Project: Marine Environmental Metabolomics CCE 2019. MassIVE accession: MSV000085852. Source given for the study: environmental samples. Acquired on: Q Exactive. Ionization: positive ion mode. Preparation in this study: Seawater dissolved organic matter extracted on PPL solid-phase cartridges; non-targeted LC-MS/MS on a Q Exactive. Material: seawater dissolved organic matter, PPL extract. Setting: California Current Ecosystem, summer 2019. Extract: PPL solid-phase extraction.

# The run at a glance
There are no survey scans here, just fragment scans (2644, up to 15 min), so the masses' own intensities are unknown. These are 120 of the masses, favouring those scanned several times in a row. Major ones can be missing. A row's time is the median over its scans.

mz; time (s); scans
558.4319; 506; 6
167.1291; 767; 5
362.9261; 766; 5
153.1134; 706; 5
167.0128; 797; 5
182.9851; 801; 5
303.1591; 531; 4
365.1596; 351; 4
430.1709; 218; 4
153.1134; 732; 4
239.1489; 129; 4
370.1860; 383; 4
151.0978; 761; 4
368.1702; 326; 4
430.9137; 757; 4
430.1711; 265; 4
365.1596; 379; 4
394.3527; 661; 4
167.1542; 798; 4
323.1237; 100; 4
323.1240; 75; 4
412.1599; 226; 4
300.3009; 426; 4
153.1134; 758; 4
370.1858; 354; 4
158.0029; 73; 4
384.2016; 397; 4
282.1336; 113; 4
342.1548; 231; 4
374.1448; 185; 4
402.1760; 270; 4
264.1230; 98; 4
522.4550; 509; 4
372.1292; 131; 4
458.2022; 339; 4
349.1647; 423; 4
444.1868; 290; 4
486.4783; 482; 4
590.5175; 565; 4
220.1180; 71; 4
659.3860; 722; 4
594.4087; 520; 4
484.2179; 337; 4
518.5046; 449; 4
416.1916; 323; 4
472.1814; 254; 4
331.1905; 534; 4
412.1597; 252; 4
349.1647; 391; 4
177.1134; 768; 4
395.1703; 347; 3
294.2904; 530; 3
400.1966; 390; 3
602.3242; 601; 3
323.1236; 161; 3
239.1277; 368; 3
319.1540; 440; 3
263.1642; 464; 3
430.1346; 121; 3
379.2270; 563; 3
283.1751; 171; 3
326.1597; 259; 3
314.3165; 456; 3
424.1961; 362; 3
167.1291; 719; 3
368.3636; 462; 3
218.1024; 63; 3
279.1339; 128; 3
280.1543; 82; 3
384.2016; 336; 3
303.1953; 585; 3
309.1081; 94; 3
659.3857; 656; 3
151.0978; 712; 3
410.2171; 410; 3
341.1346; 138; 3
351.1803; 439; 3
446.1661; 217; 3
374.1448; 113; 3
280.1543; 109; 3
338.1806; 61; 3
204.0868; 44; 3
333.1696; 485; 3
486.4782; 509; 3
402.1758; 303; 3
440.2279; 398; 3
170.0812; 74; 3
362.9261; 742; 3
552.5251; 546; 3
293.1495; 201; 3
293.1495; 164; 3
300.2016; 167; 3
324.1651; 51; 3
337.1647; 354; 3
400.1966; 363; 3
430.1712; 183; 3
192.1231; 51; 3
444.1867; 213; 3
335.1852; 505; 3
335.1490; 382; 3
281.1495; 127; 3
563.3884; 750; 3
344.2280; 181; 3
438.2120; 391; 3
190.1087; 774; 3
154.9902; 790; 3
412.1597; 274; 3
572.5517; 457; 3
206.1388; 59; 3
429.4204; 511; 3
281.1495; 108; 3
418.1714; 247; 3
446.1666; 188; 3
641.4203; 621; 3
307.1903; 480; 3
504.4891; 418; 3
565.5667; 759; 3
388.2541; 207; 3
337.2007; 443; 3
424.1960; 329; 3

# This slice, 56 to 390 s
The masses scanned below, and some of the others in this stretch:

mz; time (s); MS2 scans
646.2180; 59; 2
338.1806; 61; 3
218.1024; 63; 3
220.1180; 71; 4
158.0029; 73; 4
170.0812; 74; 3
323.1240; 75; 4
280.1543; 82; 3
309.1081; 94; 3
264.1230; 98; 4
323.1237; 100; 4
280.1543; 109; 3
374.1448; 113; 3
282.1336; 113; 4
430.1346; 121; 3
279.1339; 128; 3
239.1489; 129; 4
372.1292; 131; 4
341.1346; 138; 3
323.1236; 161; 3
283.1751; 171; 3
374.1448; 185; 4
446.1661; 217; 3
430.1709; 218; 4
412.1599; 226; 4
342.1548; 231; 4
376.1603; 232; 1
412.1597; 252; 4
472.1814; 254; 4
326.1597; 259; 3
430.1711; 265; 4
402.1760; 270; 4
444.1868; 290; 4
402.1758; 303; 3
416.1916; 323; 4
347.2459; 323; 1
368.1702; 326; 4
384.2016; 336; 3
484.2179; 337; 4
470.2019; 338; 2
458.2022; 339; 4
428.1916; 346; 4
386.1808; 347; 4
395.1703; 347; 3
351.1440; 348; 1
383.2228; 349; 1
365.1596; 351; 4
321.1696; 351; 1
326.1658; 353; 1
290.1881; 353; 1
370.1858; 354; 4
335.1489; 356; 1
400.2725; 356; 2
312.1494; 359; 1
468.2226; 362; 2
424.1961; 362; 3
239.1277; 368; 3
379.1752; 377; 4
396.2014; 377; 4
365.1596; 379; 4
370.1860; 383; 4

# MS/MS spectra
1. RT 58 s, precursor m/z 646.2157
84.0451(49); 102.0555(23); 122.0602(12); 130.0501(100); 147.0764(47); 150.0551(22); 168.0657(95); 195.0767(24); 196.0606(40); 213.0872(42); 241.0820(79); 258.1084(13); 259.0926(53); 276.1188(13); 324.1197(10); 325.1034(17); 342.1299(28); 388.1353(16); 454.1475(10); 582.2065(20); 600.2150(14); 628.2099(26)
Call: Small ions: 168.0657 C8H10NO3+, 150.0551 C8H8NO2+, 147.0764 C5H11N2O3+, 130.0501 C5H8NO3+, 122.0602 C7H8NO+, 102.0555 C4H8NO2+, 84.0451 C4H6NO+. Often a marker: 84.0451 (glutamate or glutamine fragment); isomers are possible. No confident formula. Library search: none.

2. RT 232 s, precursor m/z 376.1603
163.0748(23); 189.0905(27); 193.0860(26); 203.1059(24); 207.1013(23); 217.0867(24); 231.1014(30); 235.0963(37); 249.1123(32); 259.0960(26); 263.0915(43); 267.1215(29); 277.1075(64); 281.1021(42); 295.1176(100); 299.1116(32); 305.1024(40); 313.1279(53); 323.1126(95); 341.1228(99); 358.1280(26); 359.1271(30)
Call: C16H26NO9+; most likely C16H22O9 as [M+NH4]+. No structure assigned.
Assigned peaks:
193.0860 C11H13O3+
207.1013 C12H15O3+
217.0867 C13H13O3+
231.1014 C14H15O3+
235.0963 C13H15O4+
249.1123 C14H17O4+
263.0915 C14H15O5+
277.1075 C15H17O5+
281.1021 C14H17O6+
305.1024 C16H17O6+
323.1126 C16H19O7+ (loss of 2 H2O + NH3)
358.1280 C16H22O9+•

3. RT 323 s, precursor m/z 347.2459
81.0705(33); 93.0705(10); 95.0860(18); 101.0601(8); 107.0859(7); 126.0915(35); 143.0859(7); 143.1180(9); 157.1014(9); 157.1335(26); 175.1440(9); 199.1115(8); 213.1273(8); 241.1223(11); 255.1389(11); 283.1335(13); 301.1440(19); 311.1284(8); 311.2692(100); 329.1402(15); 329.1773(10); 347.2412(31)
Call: Mass differences fit HCl to 311.2692. Small ions: 157.1014 C12H13+, 143.1180 C7H15N2O+, 143.0859 C11H11+, 126.0915 C7H12NO+, 107.0859 C8H11+, 101.0601 C5H9O2+, 95.0860 C7H11+, 93.0705 C7H9+, 81.0705 C6H9+. No confident formula. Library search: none.

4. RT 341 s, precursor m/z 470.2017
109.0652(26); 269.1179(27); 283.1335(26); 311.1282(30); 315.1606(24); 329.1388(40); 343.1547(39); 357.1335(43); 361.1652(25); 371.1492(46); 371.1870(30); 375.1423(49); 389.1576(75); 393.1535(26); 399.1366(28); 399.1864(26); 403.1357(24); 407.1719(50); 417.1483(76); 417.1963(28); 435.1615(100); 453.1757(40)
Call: C22H32NO10+; most likely C22H28O10 as [M+NH4]+. No structure assigned.
Assigned peaks:
109.0652 C7H9O+
311.1282 C19H19O4+
315.1606 C19H23O4+
329.1388 C19H21O5+
343.1547 C20H23O5+
357.1335 C20H21O6+
361.1652 C20H25O6+
371.1492 C21H23O6+
407.1719 C21H27O8+ (loss of CH5NO2)
453.1757 C22H29O10+ (loss of NH3)

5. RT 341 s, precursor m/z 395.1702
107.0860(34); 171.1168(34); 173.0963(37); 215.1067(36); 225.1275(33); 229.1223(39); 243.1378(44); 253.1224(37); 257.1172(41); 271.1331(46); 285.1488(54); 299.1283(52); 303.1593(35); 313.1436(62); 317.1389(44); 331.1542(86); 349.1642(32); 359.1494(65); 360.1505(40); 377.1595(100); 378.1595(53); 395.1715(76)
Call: C20H27O8+; most likely C20H26O8 as [M+H]+. No structure assigned. Likely class: Prenol lipids.
Assigned peaks:
107.0860 C8H11+
171.1168 C13H15+
173.0963 C12H13O+
215.1067 C14H15O2+
225.1275 C16H17O+
229.1223 C15H17O2+
243.1378 C16H19O2+
253.1224 C17H17O2+
257.1172 C16H17O3+
271.1331 C17H19O3+
285.1488 C18H21O3+
299.1283 C18H19O4+
303.1593 C18H23O4+ (loss of C2H4O4)
313.1436 C19H21O4+
317.1389 C18H21O5+ (loss of C2H6O3)
331.1542 C19H23O5+ (loss of CH2O2 + H2O)
359.1494 C20H23O6+ (loss of 2 H2O)
395.1715 C20H27O8+ (precursor)

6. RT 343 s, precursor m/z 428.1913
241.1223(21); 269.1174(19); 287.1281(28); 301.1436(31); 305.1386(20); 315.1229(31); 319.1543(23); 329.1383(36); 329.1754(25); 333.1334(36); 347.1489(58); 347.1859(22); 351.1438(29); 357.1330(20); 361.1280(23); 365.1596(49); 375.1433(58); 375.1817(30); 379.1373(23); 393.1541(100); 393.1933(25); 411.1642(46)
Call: C20H30NO9+; most likely C20H26O9 as [M+NH4]+. No structure assigned.

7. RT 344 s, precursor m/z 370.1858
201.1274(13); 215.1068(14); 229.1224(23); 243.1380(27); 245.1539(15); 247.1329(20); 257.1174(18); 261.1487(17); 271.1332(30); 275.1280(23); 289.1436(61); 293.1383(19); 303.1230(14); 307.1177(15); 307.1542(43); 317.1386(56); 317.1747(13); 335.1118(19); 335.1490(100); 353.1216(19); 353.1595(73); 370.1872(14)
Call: C18H28NO7+; most likely C18H24O7 as [M+NH4]+. No structure assigned.
Assigned peaks:
201.1274 C14H17O+
229.1224 C15H17O2+
243.1380 C16H19O2+
245.1539 C16H21O2+
247.1329 C15H19O3+
257.1174 C16H17O3+
261.1487 C16H21O3+
271.1332 C17H19O3+
275.1280 C16H19O4+
289.1436 C17H21O4+
293.1383 C16H21O5+ (loss of C2H7NO2)
303.1230 C17H19O5+
307.1177 C16H19O6+
307.1542 C17H23O5+ (loss of CH5NO2)
317.1386 C18H21O5+ (loss of 2 H2O + NH3)
370.1872 C18H28NO7+ (precursor)

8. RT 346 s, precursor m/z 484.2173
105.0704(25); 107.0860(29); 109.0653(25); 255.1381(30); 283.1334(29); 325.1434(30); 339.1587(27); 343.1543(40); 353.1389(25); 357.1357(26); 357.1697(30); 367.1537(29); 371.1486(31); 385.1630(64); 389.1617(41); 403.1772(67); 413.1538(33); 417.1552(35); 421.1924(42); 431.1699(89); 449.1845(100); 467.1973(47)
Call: C23H34NO10+; most likely C23H30O10 as [M+NH4]+. No structure assigned.

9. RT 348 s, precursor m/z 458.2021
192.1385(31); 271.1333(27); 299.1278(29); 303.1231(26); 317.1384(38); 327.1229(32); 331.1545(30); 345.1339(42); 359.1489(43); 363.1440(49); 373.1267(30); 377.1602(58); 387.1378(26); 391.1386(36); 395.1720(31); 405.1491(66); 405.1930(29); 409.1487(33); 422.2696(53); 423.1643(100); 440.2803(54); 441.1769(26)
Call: The ion is C21H32NO10+.
Assigned peaks:
192.1385 C12H18NO+
299.1278 C18H19O4+
317.1384 C18H21O5+
327.1229 C19H19O5+
331.1545 C19H23O5+
345.1339 C19H21O6+
363.1440 C19H23O7+
377.1602 C20H25O7+
395.1720 C20H27O8+ (loss of CH5NO2)
441.1769 C21H29O10+ (loss of NH3)

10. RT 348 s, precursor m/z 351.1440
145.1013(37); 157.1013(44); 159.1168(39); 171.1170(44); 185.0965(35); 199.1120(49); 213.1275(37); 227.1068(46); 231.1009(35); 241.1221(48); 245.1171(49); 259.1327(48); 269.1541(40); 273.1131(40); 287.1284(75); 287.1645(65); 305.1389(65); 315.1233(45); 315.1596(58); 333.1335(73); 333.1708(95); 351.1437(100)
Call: C18H23O7+; most likely C18H22O7 as [M+H]+. No structure assigned.
Assigned peaks:
157.1013 C12H13+
159.1168 C12H15+
171.1170 C13H15+
185.0965 C13H13O+
199.1120 C14H15O+
213.1275 C15H17O+
227.1068 C15H15O2+
241.1221 C16H17O2+
245.1171 C15H17O3+
259.1327 C16H19O3+ (loss of C2H4O4)
273.1131 C16H17O4+ (loss of C2H6O3)
287.1284 C17H19O4+ (loss of CH2O2 + H2O)
305.1389 C17H21O5+ (loss of CH2O2)
315.1233 C18H19O5+ (loss of 2 H2O)
333.1335 C18H21O6+ (loss of H2O)
351.1437 C18H23O7+ (precursor)

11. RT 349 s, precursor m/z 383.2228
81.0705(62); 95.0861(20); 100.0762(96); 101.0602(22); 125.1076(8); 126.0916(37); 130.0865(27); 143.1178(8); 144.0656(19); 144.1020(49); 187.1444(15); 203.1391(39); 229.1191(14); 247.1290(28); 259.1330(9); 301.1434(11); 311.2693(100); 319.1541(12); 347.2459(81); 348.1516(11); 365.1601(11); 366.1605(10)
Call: Small ions: 144.1020 C7H14NO2+, 144.0656 C6H10NO3+, 130.0865 C6H12NO2+, 126.0916 C7H12NO+, 125.1076 C7H13N2+, 101.0602 C5H9O2+, 100.0762 C5H10NO+, 95.0861 C7H11+, 81.0705 C6H9+. No confident formula. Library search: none.

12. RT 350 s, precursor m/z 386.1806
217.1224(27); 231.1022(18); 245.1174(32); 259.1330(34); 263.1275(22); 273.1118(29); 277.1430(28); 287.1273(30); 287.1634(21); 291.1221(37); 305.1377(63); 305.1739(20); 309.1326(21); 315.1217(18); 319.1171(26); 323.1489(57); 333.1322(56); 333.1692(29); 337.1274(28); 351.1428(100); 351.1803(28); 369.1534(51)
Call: The ion is C18H28NO8+. This scan alone may not settle the call.

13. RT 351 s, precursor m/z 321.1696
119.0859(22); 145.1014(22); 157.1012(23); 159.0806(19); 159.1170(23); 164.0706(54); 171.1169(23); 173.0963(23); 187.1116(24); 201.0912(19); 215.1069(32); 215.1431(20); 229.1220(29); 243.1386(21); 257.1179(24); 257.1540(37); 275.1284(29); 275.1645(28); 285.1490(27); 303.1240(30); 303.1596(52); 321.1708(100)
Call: C18H25O5+; most likely C18H24O5 as [M+H]+. No structure assigned.
Assigned peaks:
119.0859 C9H11+
157.1012 C12H13+
159.0806 C11H11O+
159.1170 C12H15+
171.1169 C13H15+
173.0963 C12H13O+
187.1116 C13H15O+
201.0912 C13H13O2+
215.1069 C14H15O2+
215.1431 C15H19O+
243.1386 C16H19O2+ (loss of C2H6O3)
257.1179 C16H17O3+
257.1540 C17H21O2+ (loss of CH2O2 + H2O)
275.1284 C16H19O4+ (loss of C2H6O)
275.1645 C17H23O3+ (loss of CH2O2)
285.1490 C18H21O3+ (loss of 2 H2O)
303.1596 C18H23O4+ (loss of H2O)
321.1708 C18H25O5+ (precursor)

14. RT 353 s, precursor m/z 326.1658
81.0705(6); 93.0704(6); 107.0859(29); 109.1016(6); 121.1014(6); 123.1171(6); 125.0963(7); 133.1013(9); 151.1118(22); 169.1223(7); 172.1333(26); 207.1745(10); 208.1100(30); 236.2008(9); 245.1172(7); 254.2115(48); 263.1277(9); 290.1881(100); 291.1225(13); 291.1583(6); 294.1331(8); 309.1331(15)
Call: Small ions: 125.0963 C8H13O+, 123.1171 C9H15+, 109.1016 C8H13+, 107.0859 C8H11+, 93.0704 C7H9+, 81.0705 C6H9+. No confident formula. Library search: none.

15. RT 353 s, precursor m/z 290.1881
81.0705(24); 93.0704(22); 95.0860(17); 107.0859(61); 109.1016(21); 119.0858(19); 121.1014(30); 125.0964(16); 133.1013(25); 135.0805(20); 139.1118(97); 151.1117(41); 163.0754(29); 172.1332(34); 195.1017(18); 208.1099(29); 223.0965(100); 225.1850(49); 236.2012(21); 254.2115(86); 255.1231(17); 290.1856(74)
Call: Mass differences fit HCl to 254.2115. Small ions: 151.1117 C10H15O+, 139.1118 C9H15O+, 135.0805 C9H11O+, 125.0964 C8H13O+, 119.0858 C9H11+, 109.1016 C8H13+, 107.0859 C8H11+, 95.0860 C7H11+, 93.0704 C7H9+, 81.0705 C6H9+. No confident formula. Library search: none.

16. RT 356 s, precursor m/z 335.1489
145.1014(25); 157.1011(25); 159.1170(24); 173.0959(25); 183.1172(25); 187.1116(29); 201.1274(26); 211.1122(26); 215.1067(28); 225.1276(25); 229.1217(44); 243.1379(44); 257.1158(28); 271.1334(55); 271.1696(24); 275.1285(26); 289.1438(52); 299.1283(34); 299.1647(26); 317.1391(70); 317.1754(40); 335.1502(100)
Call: Elutes with scan 7, and the two masses fit one molecule, C18H24O7, as [M+NH4]+ there and [M+H-H2O]+ here. So this ion is probably C18H23O6+.
Assigned peaks:
157.1011 C12H13+
159.1170 C12H15+
173.0959 C12H13O+
183.1172 C14H15+
187.1116 C13H15O+
201.1274 C14H17O+
211.1122 C15H15O+
215.1067 C14H15O2+
225.1276 C16H17O+
243.1379 C16H19O2+ (loss of C2H4O4)
271.1334 C17H19O3+ (loss of CH2O2 + H2O)
275.1285 C16H19O4+ (loss of C2H4O2)
289.1438 C17H21O4+ (loss of CH2O2)
299.1283 C18H19O4+ (loss of 2 H2O)
317.1391 C18H21O5+ (loss of H2O)
335.1502 C18H23O6+ (precursor)

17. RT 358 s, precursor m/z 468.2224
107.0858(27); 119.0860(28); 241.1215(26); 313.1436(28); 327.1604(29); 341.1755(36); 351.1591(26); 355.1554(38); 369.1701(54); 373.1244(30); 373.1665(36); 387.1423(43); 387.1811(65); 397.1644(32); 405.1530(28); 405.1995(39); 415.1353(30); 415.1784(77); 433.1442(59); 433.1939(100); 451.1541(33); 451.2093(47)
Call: The ion is C23H34NO9+.

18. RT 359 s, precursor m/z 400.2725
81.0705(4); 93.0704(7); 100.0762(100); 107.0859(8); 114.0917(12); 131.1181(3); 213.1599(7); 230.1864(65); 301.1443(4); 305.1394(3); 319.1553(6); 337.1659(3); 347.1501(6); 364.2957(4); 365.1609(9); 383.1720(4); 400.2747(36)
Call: Small ions: 114.0917 C6H12NO+, 107.0859 C8H11+, 100.0762 C5H10NO+, 93.0704 C7H9+. No confident formula. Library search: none.

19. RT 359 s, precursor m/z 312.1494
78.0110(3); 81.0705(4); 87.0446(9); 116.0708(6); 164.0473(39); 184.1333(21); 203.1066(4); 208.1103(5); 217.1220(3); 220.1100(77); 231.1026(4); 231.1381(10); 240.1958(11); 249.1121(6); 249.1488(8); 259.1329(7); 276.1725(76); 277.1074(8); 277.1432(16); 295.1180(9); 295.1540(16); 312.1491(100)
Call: Mass differences fit HCl to 276.1725. Small ions: 116.0708 C5H10NO2+, 87.0446 C4H7O2+. No confident formula. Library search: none.

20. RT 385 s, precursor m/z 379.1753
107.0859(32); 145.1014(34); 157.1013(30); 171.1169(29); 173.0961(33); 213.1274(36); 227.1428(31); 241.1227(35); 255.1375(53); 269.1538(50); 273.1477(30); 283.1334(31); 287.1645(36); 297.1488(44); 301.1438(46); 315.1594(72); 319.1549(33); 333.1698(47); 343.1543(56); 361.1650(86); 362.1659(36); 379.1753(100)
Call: The ion is C20H27O7+.
Assigned peaks:
107.0859 C8H11+
157.1013 C12H13+
171.1169 C13H15+
173.0961 C12H13O+
213.1274 C15H17O+
241.1227 C16H17O2+
269.1538 C18H21O2+
283.1334 C18H19O3+
287.1645 C18H23O3+ (loss of C2H4O4)
297.1488 C19H21O3+
301.1438 C18H21O4+ (loss of C2H6O3)
315.1594 C19H23O4+ (loss of CH2O2 + H2O)
319.1549 C18H23O5+ (loss of C2H4O2)
333.1698 C19H25O5+ (loss of CH2O2)
343.1543 C20H23O5+ (loss of 2 H2O)
361.1650 C20H25O6+ (loss of H2O)
379.1753 C20H27O7+ (precursor)

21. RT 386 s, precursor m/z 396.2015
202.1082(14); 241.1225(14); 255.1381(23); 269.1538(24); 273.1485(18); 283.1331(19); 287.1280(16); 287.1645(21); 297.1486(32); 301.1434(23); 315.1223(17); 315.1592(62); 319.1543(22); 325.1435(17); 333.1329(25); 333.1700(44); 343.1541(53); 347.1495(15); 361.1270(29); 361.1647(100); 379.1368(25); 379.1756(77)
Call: C20H30NO7+; most likely C20H26O7 as [M+NH4]+. No structure assigned.
Assigned peaks:
202.1082 C9H16NO4+
255.1381 C17H19O2+
269.1538 C18H21O2+
273.1485 C17H21O3+
283.1331 C18H19O3+
287.1280 C17H19O4+
287.1645 C18H23O3+
297.1486 C19H21O3+
301.1434 C18H21O4+
315.1592 C19H23O4+
319.1543 C18H23O5+ (loss of C2H7NO2)
325.1435 C20H21O4+
333.1700 C19H25O5+ (loss of CH5NO2)
343.1541 C20H23O5+ (loss of 2 H2O + NH3)
347.1495 C19H23O6+
361.1647 C20H25O6+ (loss of H2O + NH3)
379.1756 C20H27O7+ (loss of NH3)

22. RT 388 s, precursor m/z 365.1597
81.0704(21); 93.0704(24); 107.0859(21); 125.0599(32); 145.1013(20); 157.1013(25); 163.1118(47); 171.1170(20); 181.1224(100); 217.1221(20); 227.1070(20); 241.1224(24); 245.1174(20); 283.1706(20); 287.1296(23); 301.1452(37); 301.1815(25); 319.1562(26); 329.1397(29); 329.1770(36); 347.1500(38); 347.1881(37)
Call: The ion is C19H25O7+.
Assigned peaks:
81.0704 C6H9+
93.0704 C7H9+
107.0859 C8H11+
125.0599 C7H9O2+
157.1013 C12H13+
163.1118 C11H15O+
171.1170 C13H15+
181.1224 C11H17O2+
217.1221 C14H17O2+
227.1070 C15H15O2+
241.1224 C16H17O2+
245.1174 C15H17O3+
287.1296 C17H19O4+ (loss of C2H6O3)
301.1452 C18H21O4+ (loss of CH2O2 + H2O)
329.1397 C19H21O5+ (loss of 2 H2O)
347.1500 C19H23O6+ (loss of H2O)

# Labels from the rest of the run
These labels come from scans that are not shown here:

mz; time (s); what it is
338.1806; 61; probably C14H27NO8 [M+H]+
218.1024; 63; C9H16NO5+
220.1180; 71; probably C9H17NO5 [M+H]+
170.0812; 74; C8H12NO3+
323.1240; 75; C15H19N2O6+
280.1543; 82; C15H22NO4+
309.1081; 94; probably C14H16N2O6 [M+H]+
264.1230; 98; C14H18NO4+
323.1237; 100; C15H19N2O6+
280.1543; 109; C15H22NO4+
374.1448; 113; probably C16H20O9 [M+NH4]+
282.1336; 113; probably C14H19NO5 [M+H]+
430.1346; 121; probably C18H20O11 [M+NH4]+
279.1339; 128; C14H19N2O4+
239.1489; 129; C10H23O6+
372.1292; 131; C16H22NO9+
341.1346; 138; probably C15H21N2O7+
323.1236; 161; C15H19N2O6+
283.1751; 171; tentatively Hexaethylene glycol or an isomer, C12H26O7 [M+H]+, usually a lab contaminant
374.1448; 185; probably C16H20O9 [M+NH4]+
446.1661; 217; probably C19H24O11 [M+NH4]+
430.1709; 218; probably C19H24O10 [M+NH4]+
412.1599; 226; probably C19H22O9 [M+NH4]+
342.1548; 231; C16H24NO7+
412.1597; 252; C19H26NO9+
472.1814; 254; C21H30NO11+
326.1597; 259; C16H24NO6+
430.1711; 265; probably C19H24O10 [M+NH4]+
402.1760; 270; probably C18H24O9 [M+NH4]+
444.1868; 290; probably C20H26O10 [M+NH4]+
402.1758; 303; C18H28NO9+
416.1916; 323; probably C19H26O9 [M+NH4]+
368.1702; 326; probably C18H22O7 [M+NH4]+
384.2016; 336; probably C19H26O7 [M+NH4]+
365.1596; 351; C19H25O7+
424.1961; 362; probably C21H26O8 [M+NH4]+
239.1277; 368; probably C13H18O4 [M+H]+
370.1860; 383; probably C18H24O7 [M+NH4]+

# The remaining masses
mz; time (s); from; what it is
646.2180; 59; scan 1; unassigned
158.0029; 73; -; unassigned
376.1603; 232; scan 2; probably C16H22O9 [M+NH4]+
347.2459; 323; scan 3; unassigned
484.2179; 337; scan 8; probably C23H30O10 [M+NH4]+
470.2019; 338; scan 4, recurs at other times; probably C22H28O10 [M+NH4]+ (perhaps background, or a peak's tail)
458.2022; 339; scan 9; C21H32NO10+
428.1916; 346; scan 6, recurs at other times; probably C20H26O9 [M+NH4]+ (perhaps background, or a peak's tail)
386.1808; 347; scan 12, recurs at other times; probably C18H28NO8+ (perhaps background, or a peak's tail)
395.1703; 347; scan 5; probably C20H26O8 [M+H]+
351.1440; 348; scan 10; probably C18H22O7 [M+H]+
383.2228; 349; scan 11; unassigned
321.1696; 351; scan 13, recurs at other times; probably C18H24O5 [M+H]+ (perhaps background, or a peak's tail)
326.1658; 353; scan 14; unassigned
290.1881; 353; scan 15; unassigned
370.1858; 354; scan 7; probably C18H24O7 [M+NH4]+
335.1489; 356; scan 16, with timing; probably [M+H-H2O]+ of the molecule that gives 370.1858 (C18H24O7)
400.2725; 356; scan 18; unassigned
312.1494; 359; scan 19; unassigned
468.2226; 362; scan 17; probably C23H34NO9+
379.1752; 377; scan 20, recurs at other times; C20H27O7+ (perhaps background, or a peak's tail)
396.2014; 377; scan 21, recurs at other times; probably C20H26O7 [M+NH4]+ (perhaps background, or a peak's tail)
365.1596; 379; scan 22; C19H25O7+

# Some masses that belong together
- At 354 s, 2 masses probably come from one molecule, C18H24O7: 370.1858 [M+NH4]+ and 335.1489 [M+H-H2O]+.